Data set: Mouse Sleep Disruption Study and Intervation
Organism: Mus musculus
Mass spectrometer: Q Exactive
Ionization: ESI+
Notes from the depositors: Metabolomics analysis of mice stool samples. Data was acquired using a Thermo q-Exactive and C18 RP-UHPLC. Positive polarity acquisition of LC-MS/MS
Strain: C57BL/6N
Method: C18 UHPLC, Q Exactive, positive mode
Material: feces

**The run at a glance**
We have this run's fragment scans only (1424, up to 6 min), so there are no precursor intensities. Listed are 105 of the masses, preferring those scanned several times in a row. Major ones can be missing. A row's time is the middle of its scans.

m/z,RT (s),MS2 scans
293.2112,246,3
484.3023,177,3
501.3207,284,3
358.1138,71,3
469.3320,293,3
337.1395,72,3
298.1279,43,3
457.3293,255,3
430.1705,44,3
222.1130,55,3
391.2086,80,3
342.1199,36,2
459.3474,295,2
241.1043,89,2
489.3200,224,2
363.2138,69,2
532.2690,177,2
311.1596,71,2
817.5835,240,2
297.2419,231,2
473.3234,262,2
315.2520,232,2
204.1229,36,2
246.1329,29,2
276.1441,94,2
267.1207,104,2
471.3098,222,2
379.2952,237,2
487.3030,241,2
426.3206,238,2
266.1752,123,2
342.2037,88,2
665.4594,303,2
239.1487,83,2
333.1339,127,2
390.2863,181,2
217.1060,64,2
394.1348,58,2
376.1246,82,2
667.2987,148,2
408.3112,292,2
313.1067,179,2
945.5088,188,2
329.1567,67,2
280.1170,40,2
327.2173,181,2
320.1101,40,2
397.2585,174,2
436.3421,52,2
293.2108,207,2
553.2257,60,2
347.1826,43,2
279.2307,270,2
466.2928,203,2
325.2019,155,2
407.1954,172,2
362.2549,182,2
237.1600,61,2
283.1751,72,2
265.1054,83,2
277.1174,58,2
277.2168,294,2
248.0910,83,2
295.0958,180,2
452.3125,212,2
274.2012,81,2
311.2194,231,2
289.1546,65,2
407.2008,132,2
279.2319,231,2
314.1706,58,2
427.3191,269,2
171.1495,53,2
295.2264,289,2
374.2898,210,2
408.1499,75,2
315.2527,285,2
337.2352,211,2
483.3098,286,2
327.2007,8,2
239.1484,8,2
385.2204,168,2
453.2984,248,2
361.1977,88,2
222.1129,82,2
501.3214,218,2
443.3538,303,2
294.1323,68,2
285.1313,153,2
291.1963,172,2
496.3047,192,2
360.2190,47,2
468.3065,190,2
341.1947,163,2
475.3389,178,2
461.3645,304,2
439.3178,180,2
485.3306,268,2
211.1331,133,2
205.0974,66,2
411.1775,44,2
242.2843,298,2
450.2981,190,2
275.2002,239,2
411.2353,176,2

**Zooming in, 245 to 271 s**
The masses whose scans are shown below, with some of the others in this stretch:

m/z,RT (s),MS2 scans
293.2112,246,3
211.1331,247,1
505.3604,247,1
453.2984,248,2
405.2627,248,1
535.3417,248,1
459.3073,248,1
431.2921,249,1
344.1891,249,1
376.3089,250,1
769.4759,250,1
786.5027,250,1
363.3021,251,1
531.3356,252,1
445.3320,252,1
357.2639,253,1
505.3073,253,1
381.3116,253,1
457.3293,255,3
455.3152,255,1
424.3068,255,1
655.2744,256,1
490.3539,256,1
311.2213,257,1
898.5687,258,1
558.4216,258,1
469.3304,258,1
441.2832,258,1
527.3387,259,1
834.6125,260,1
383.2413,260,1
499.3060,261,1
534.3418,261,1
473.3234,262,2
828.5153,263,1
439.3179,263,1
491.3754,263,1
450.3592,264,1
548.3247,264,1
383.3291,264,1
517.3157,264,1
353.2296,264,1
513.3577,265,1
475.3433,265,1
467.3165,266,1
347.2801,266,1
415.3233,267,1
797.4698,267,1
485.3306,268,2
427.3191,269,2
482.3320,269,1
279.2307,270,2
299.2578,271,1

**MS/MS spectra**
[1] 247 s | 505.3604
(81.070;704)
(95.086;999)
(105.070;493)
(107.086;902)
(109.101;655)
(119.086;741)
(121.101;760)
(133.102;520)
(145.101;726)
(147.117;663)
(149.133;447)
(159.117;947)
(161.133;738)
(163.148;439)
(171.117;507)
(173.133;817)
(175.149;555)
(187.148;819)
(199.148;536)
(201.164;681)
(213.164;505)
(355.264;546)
Low-mass fragments fit 173.133 C13H17+, 171.117 C13H15+, 163.148 C12H19+, 161.133 C12H17+, 159.117 C12H15+, 149.133 C11H17+, 147.117 C11H15+, 145.101 C11H13+, 119.086 C9H11+, 109.101 C8H13+, 107.086 C8H11+, 105.070 C8H9+, 95.086 C7H11+, 81.070 C6H9+. Formula candidates: C24H49N4O7+, score 0.09. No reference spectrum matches.

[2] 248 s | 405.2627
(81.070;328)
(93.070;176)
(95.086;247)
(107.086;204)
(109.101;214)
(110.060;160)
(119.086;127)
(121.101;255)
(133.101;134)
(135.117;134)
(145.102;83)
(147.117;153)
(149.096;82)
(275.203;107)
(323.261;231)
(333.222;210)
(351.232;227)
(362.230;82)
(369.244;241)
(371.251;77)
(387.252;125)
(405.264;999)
Mass differences fit H2O to 387.252, 3 H2O to 351.232. Low-mass fragments fit 147.117 C11H15+, 145.102 C11H13+, 135.117 C10H15+, 119.086 C9H11+, 109.101 C8H13+, 107.086 C8H11+, 95.086 C7H11+, 93.070 C7H9+, 81.070 C6H9+. No confident formula. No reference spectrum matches.

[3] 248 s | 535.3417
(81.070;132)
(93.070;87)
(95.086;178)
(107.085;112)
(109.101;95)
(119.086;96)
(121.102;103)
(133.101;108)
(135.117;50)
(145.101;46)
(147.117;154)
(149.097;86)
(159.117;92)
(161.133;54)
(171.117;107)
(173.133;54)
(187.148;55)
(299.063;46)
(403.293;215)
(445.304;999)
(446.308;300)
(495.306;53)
Low-mass fragments fit 173.133 C13H17+, 171.117 C13H15+, 161.133 C12H17+, 159.117 C12H15+, 149.097 C10H13O+, 147.117 C11H15+, 135.117 C10H15+, 119.086 C9H11+, 109.101 C8H13+, 107.085 C8H11+, 95.086 C7H11+, 93.070 C7H9+, 81.070 C6H9+. Formula candidates: C26H51N2O7S+, score 0.23. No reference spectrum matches.

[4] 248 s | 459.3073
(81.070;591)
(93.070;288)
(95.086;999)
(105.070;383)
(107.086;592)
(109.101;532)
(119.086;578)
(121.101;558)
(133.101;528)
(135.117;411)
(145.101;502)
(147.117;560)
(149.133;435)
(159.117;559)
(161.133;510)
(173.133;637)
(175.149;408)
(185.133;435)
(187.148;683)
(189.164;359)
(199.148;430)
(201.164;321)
Ion C26H44NaO5+, likely [M+Na]+ of C26H44O5; structure open. Another ion of the same compound would help confirm this. (p = 0.78).
Peak formulas, by exact mass:
- 201.164: C15H21+
- 199.148: C15H19+
- 189.164: C14H21+
- 187.148: C14H19+
- 185.133: C14H17+
- 175.149: C13H19+
- 173.133: C13H17+
- 161.133: C12H17+
- 159.117: C12H15+
- 149.133: C11H17+
- 147.117: C11H15+
- 145.101: C11H13+
- 135.117: C10H15+
- 119.086: C9H11+
- 109.101: C8H13+
- 107.086: C8H11+
- 105.070: C8H9+
- 95.086: C7H11+
- 93.070: C7H9+
- 81.070: C6H9+

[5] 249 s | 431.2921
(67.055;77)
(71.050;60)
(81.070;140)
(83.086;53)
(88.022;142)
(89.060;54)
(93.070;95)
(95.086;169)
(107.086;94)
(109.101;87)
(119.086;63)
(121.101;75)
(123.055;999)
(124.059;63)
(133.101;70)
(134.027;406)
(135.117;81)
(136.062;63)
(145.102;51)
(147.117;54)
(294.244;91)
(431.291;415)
Ion formula C28H40NaO2+; adduct and structure open. Another ion of the same compound would help confirm this. Much of the strong signal is not assigned to this ion.

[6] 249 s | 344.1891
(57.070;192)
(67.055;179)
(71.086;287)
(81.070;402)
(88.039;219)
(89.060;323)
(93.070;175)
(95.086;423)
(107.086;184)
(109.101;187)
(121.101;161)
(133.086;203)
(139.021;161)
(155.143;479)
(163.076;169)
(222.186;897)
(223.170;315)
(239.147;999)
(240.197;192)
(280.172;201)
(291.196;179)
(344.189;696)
Ion C17H30NO4S+, likely [M+H]+ of C17H29NO4S; structure open. (p = 0.75).
Peak formulas, by exact mass:
- 344.189: C17H30NO4S+ (precursor)
- 280.172: C16H26NOS+ (loss of CH2O2 + H2O)
- 240.197: C14H26NO2+ (loss of C3H4O2S)
- 239.147: C14H23OS+ (loss of C3H7NO3)
- 223.170: C14H23O2+ (loss of C3H7NO2S)
- 222.186: C14H24NO+ (loss of C3H6O3S)
- 163.076: C10H11O2+
- 155.143: C10H19O+ (loss of C7H11NO3S)
- 139.021: C7H7OS+
- 109.101: C8H13+
- 107.086: C8H11+
- 95.086: C7H11+
- 93.070: C7H9+
- 88.039: C3H6NO2+
- 81.070: C6H9+
- 71.086: C5H11+
- 67.055: C5H7+
- 57.070: C4H9+

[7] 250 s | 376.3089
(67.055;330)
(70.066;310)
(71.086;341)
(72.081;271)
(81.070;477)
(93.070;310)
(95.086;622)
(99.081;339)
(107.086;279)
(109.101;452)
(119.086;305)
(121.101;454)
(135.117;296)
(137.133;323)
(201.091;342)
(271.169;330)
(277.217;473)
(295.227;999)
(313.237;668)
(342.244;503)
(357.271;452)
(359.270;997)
Low-mass fragments fit 137.133 C10H17+, 135.117 C10H15+, 119.086 C9H11+, 109.101 C8H13+, 107.086 C8H11+, 95.086 C7H11+, 93.070 C7H9+, 81.070 C6H9+, 72.081 C4H10N+, 71.086 C5H11+, 70.066 C4H8N+, 67.055 C5H7+. No confident formula. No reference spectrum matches.

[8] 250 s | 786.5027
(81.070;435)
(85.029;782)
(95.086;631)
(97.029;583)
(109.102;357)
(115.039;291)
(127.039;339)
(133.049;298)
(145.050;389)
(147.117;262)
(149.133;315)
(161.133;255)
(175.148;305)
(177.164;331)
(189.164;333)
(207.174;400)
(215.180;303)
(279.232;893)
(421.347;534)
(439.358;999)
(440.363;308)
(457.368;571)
Ion C41H72NO13+, likely [M+NH4]+ of C41H68O13; structure open. (p = 0.90). Likely class: Prenol lipids. This scan alone may not settle the call.
Peak formulas, by exact mass:
- 457.368: C30H49O3+
- 439.358: C30H47O2+
- 421.347: C30H45O+
- 279.232: C18H31O2+
- 215.180: C16H23+
- 207.174: C14H23O+
- 189.164: C14H21+
- 177.164: C13H21+
- 175.148: C13H19+
- 161.133: C12H17+
- 149.133: C11H17+
- 147.117: C11H15+
- 145.050: C6H9O4+
- 133.049: C5H9O4+
- 127.039: C6H7O3+
- 115.039: C5H7O3+
- 109.102: C8H13+
- 97.029: C5H5O2+
- 95.086: C7H11+
- 85.029: C4H5O2+
- 81.070: C6H9+

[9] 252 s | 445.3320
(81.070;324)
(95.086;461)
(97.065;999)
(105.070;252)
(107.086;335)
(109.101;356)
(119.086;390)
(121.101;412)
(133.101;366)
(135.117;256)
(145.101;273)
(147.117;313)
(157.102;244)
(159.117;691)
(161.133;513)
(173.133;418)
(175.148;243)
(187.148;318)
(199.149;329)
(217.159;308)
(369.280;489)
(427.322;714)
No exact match. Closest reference: Alisol B 23-acetate, CC(=O)OC(CC(C)C1=C2CC(O)C3C4(C)CCC(=O)C(C)(C)C4CCC3(C)C2(C)CC1)C1OC1(C)C ([M+H]+ 515.3731), shifted by -70.0419 (-C4H6O). Formula C28H44O4, [M+H]+. The link is tentative.
Peak formulas, by exact mass:
- 217.159: C15H21O+
- 199.149: C15H19+
- 187.148: C14H19+
- 175.148: C13H19+
- 173.133: C13H17+
- 161.133: C12H17+
- 159.117: C12H15+
- 157.102: C12H13+
- 147.117: C11H15+
- 145.101: C11H13+
- 135.117: C10H15+
- 119.086: C9H11+
- 109.101: C8H13+
- 107.086: C8H11+
- 105.070: C8H9+
- 97.065: C6H9O+
- 95.086: C7H11+
- 81.070: C6H9+

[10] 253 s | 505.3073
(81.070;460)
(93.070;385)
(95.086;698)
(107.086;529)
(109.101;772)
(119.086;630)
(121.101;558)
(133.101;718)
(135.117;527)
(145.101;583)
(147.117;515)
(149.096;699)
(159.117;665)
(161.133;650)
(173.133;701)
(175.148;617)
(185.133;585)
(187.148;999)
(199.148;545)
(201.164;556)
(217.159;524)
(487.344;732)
Low-mass fragments fit 173.133 C13H17+, 161.133 C12H17+, 159.117 C12H15+, 147.117 C11H15+, 145.101 C11H13+, 135.117 C10H15+, 119.086 C9H11+, 109.101 C8H13+, 107.086 C8H11+, 95.086 C7H11+, 93.070 C7H9+, 81.070 C6H9+. No confident formula. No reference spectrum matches.

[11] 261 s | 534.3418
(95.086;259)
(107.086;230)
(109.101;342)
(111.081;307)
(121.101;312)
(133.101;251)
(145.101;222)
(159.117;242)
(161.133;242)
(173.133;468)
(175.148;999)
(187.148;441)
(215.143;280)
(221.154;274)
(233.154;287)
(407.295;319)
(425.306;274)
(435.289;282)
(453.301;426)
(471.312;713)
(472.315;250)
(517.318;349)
Ion C30H48NO7+, likely [M+NH4]+ of C30H44O7; structure open. (p = 0.74).
Peak formulas, by exact mass:
- 517.318: C30H45O7+ (loss of NH3)
- 471.312: C29H43O5+ (loss of CH5NO2)
- 453.301: C29H41O4+
- 435.289: C29H39O3+
- 425.306: C28H41O3+ (loss of C2H7NO4)
- 407.295: C28H39O2+
- 233.154: C15H21O2+
- 221.154: C14H21O2+
- 215.143: C15H19O+
- 187.148: C14H19+
- 175.148: C13H19+
- 173.133: C13H17+
- 161.133: C12H17+
- 159.117: C12H15+
- 145.101: C11H13+
- 111.081: C7H11O+
- 109.101: C8H13+
- 107.086: C8H11+
- 95.086: C7H11+

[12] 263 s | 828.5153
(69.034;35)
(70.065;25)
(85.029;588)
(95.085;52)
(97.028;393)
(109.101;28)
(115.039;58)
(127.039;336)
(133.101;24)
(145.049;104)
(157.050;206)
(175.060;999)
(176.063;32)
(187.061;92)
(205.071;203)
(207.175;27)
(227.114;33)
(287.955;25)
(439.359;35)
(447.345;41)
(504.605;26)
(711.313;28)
Ion C43H74NO14+, likely [M+NH4]+ of C43H70O14; structure open. (p = 0.86).
Peak formulas, by exact mass:
- 447.345: C28H47O4+
- 205.071: C8H13O6+
- 187.061: C8H11O5+
- 175.060: C7H11O5+
- 157.050: C7H9O4+
- 145.049: C6H9O4+
- 127.039: C6H7O3+
- 115.039: C5H7O3+
- 97.028: C5H5O2+
- 95.085: C7H11+
- 85.029: C4H5O2+

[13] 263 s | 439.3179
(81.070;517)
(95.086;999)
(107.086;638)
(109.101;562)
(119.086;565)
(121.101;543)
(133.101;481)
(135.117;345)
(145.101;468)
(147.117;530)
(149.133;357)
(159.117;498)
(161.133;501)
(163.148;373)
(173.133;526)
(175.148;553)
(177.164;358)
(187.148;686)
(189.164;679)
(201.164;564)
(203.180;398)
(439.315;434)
Ion formula C29H43O3+; adduct and structure open. (p = 1.00).
Peak formulas, by exact mass:
- 203.180: C15H23+
- 201.164: C15H21+
- 189.164: C14H21+
- 187.148: C14H19+
- 177.164: C13H21+
- 175.148: C13H19+
- 173.133: C13H17+
- 163.148: C12H19+
- 161.133: C12H17+
- 159.117: C12H15+
- 149.133: C11H17+
- 147.117: C11H15+
- 145.101: C11H13+
- 135.117: C10H15+
- 119.086: C9H11+
- 109.101: C8H13+
- 107.086: C8H11+
- 95.086: C7H11+
- 81.070: C6H9+

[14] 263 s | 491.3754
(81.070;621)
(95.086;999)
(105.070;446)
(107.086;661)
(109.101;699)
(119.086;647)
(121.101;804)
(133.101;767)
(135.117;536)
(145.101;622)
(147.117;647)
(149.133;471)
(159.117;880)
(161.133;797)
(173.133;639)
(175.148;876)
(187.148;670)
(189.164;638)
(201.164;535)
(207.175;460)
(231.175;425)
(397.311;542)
Ion C30H51O5+, likely [M+H]+ of C30H50O5; structure open. (p = 0.88).
Peak formulas, by exact mass:
- 397.311: C27H41O2+
- 231.175: C16H23O+
- 207.175: C14H23O+
- 201.164: C15H21+
- 189.164: C14H21+
- 187.148: C14H19+
- 175.148: C13H19+
- 173.133: C13H17+
- 161.133: C12H17+
- 159.117: C12H15+
- 149.133: C11H17+
- 147.117: C11H15+
- 145.101: C11H13+
- 135.117: C10H15+
- 119.086: C9H11+
- 109.101: C8H13+
- 107.086: C8H11+
- 105.070: C8H9+
- 95.086: C7H11+
- 81.070: C6H9+

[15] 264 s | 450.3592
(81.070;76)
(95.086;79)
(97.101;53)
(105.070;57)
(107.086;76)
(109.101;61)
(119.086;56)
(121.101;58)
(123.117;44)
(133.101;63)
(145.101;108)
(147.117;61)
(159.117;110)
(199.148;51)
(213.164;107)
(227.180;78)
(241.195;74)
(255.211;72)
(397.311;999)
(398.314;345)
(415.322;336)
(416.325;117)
Ion C27H48NO4+, likely [M+NH4]+ of C27H44O4; structure open. (p = 0.90).
Structure candidates for C27H44O4 [M+NH4]+, most likely first:
- 3beta,7alpha-Dihydroxy-5-cholestenoate, CC(CCCC(C)C1CCC2C3C(O)C=C4CC(O)CCC4(C)C3CCC12C)C(=O)O 17%
- CC(CCCC(C)C1CCC2C3=CCC4CC(O)CCC4(C)C3CC(O)C21C)C(=O)O (in silico) 3%
- none of these 80%
Peak formulas, by exact mass:
- 415.322: C27H43O3+ (loss of H2O + NH3)
- 397.311: C27H41O2+ (loss of 2 H2O + NH3)
- 241.195: C18H25+
- 227.180: C17H23+
- 213.164: C16H21+
- 199.148: C15H19+
- 159.117: C12H15+
- 147.117: C11H15+
- 145.101: C11H13+
- 123.117: C9H15+
- 119.086: C9H11+
- 109.101: C8H13+
- 107.086: C8H11+
- 105.070: C8H9+
- 97.101: C7H13+
- 95.086: C7H11+
- 81.070: C6H9+

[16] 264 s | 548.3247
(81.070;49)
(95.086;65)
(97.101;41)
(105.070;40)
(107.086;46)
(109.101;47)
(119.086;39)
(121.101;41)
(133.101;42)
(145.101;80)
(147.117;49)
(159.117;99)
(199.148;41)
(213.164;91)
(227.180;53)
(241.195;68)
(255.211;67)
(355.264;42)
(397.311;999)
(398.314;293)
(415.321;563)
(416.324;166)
Ion C27H50NO8S+, likely [M+NH4]+ of C27H46O8S; structure open.

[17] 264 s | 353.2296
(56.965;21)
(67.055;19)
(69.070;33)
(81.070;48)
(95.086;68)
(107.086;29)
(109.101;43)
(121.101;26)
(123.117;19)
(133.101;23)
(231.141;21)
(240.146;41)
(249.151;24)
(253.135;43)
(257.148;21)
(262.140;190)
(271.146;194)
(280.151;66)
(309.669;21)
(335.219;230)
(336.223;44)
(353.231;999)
Ion C18H34NaO5+, likely [M+Na]+ of C18H34O5; structure open.

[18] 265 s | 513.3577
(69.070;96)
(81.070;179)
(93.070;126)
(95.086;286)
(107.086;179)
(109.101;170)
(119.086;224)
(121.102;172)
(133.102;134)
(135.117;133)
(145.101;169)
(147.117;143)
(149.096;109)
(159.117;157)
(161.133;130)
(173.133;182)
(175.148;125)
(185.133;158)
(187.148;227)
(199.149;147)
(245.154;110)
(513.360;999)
Appears at about the same time as scan 14, and together they fit one molecule, C30H50O5, as [M+H]+ there and [M+Na]+ here. Without that clue: Ion formula C32H49O5+; adduct and structure open. (p = 1.00). Likely class: Prenol lipids.
Peak formulas, by exact mass:
- 513.360: C32H49O5+ (precursor)
- 245.154: C16H21O2+
- 199.149: C15H19+
- 187.148: C14H19+
- 185.133: C14H17+
- 175.148: C13H19+
- 173.133: C13H17+
- 161.133: C12H17+
- 159.117: C12H15+
- 149.096: C10H13O+
- 147.117: C11H15+
- 145.101: C11H13+
- 135.117: C10H15+
- 119.086: C9H11+
- 109.101: C8H13+
- 107.086: C8H11+
- 95.086: C7H11+
- 93.070: C7H9+
- 81.070: C6H9+
- 69.070: C5H9+

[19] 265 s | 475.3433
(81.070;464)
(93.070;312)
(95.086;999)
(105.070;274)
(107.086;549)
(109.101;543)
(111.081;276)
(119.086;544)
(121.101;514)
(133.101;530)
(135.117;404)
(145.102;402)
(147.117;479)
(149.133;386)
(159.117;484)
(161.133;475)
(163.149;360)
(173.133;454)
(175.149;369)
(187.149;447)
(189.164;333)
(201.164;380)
Ion C29H47O5+, likely [M+H]+ of C29H46O5; structure open. (p = 0.78).
Structure candidates for C29H46O5 [M+H]+, most likely first:
- 16-Desacetylfusidic acid, CC(C)=CCCC(C(=O)O)=C1C(O)CC2(C)C1CC(O)C1C3(C)CCC(O)C(C)C3CCC12C 18%
- none of these 82%
Peak formulas, by exact mass:
- 201.164: C15H21+
- 189.164: C14H21+
- 187.149: C14H19+
- 175.149: C13H19+
- 173.133: C13H17+
- 163.149: C12H19+
- 161.133: C12H17+
- 159.117: C12H15+
- 149.133: C11H17+
- 147.117: C11H15+
- 145.102: C11H13+
- 135.117: C10H15+
- 119.086: C9H11+
- 111.081: C7H11O+
- 109.101: C8H13+
- 107.086: C8H11+
- 105.070: C8H9+
- 95.086: C7H11+
- 93.070: C7H9+
- 81.070: C6H9+

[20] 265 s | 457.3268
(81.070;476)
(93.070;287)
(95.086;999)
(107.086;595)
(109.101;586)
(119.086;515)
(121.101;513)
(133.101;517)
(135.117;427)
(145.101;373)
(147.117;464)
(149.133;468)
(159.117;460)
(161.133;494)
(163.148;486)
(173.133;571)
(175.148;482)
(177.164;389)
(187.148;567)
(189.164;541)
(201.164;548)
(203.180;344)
Formula candidates: C24H45N2O6+, score 0.65. If right, neutral C24H44N2O6, [M+H]+. Under C24H45N2O6+: assigned ions: 203.180 C15H23+, 201.164 C15H21+, 189.164 C14H21+, 187.148 C14H19+, 177.164 C13H21+, 175.148 C13H19+, 173.133 C13H17+, 163.148 C12H19+, 161.133 C12H17+, 159.117 C12H15+, 149.133 C11H17+, 147.117 C11H15+, 145.101 C11H13+, 135.117 C10H15+, 119.086 C9H11+, 109.101 C8H13+, 107.086 C8H11+, 95.086 C7H11+, 93.070 C7H9+, 81.070 C6H9+. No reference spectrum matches.

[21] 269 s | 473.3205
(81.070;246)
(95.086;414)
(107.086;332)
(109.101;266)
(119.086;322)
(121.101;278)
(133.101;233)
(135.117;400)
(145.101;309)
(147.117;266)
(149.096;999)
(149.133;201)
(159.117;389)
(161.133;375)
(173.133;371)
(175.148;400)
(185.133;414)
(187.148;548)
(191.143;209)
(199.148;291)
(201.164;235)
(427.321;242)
Low-mass fragments fit 173.133 C13H17+, 161.133 C12H17+, 159.117 C12H15+, 149.133 C11H17+, 147.117 C11H15+, 145.101 C11H13+, 135.117 C10H15+, 119.086 C9H11+, 109.101 C8H13+, 107.086 C8H11+, 95.086 C7H11+, 81.070 C6H9+. Formula candidates: C24H45N2O7+, score 0.29; C28H45N2O2S+, score 0.15. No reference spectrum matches.

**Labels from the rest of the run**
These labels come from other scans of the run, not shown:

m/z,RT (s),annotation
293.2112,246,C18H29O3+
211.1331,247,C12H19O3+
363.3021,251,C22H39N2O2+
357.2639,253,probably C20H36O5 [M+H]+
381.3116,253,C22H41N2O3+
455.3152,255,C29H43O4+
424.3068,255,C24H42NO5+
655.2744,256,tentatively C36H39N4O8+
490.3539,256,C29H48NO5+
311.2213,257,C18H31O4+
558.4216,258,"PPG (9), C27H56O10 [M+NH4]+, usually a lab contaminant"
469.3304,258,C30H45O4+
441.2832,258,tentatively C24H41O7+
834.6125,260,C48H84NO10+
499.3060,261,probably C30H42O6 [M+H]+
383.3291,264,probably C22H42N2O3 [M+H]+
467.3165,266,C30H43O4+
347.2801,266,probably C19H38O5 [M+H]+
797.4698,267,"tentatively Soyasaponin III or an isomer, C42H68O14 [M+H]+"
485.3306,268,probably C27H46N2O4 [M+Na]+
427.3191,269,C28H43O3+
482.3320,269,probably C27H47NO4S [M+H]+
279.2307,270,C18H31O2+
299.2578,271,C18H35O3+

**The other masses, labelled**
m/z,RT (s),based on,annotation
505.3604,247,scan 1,not assigned
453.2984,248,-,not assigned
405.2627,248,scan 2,not assigned
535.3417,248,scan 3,not assigned
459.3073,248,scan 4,probably C26H44O5 [M+Na]+
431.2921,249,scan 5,probably C28H40NaO2+ (the spectrum may be mixed)
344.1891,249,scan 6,probably C17H29NO4S [M+H]+
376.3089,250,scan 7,not assigned
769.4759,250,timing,probably [M+H]+ of the molecule that gives 786.5027 (C41H68O13)
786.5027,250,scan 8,probably C41H68O13 [M+NH4]+
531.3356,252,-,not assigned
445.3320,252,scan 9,probably C28H44O4 [M+H]+
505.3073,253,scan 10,not assigned
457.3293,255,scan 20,not assigned
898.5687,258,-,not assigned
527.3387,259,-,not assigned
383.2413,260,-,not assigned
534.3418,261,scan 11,probably C30H44O7 [M+NH4]+
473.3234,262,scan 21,not assigned
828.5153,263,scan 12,probably C43H70O14 [M+NH4]+
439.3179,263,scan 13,C29H43O3+
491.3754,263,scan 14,probably C30H50O5 [M+H]+
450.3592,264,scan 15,probably C27H44O4 [M+NH4]+
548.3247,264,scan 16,probably C27H46O8S [M+NH4]+
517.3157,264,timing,probably [M+H]+ of the molecule that gives 534.3418 (C30H44O7)
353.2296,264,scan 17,probably C18H34O5 [M+Na]+
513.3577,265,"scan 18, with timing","C32H49O5+, though it may just be [M+Na]+ of the molecule that gives 491.3754 (C30H50O5)"
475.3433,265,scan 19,probably C29H46O5 [M+H]+
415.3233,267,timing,probably [M+H-H2O]+ of the molecule that gives 450.3592 (C27H44O4)

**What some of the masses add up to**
- At 250 s, 2 masses probably come from one molecule, C41H68O13: 786.5027 [M+NH4]+ and 769.4759 [M+H]+.
- At 261 s, 2 masses probably come from one molecule, C30H44O7: 534.3418 [M+NH4]+ and 517.3157 [M+H]+.
- At 264 s, 2 masses probably come from one molecule, C27H44O4: 450.3592 [M+NH4]+ and 415.3233 [M+H-H2O]+.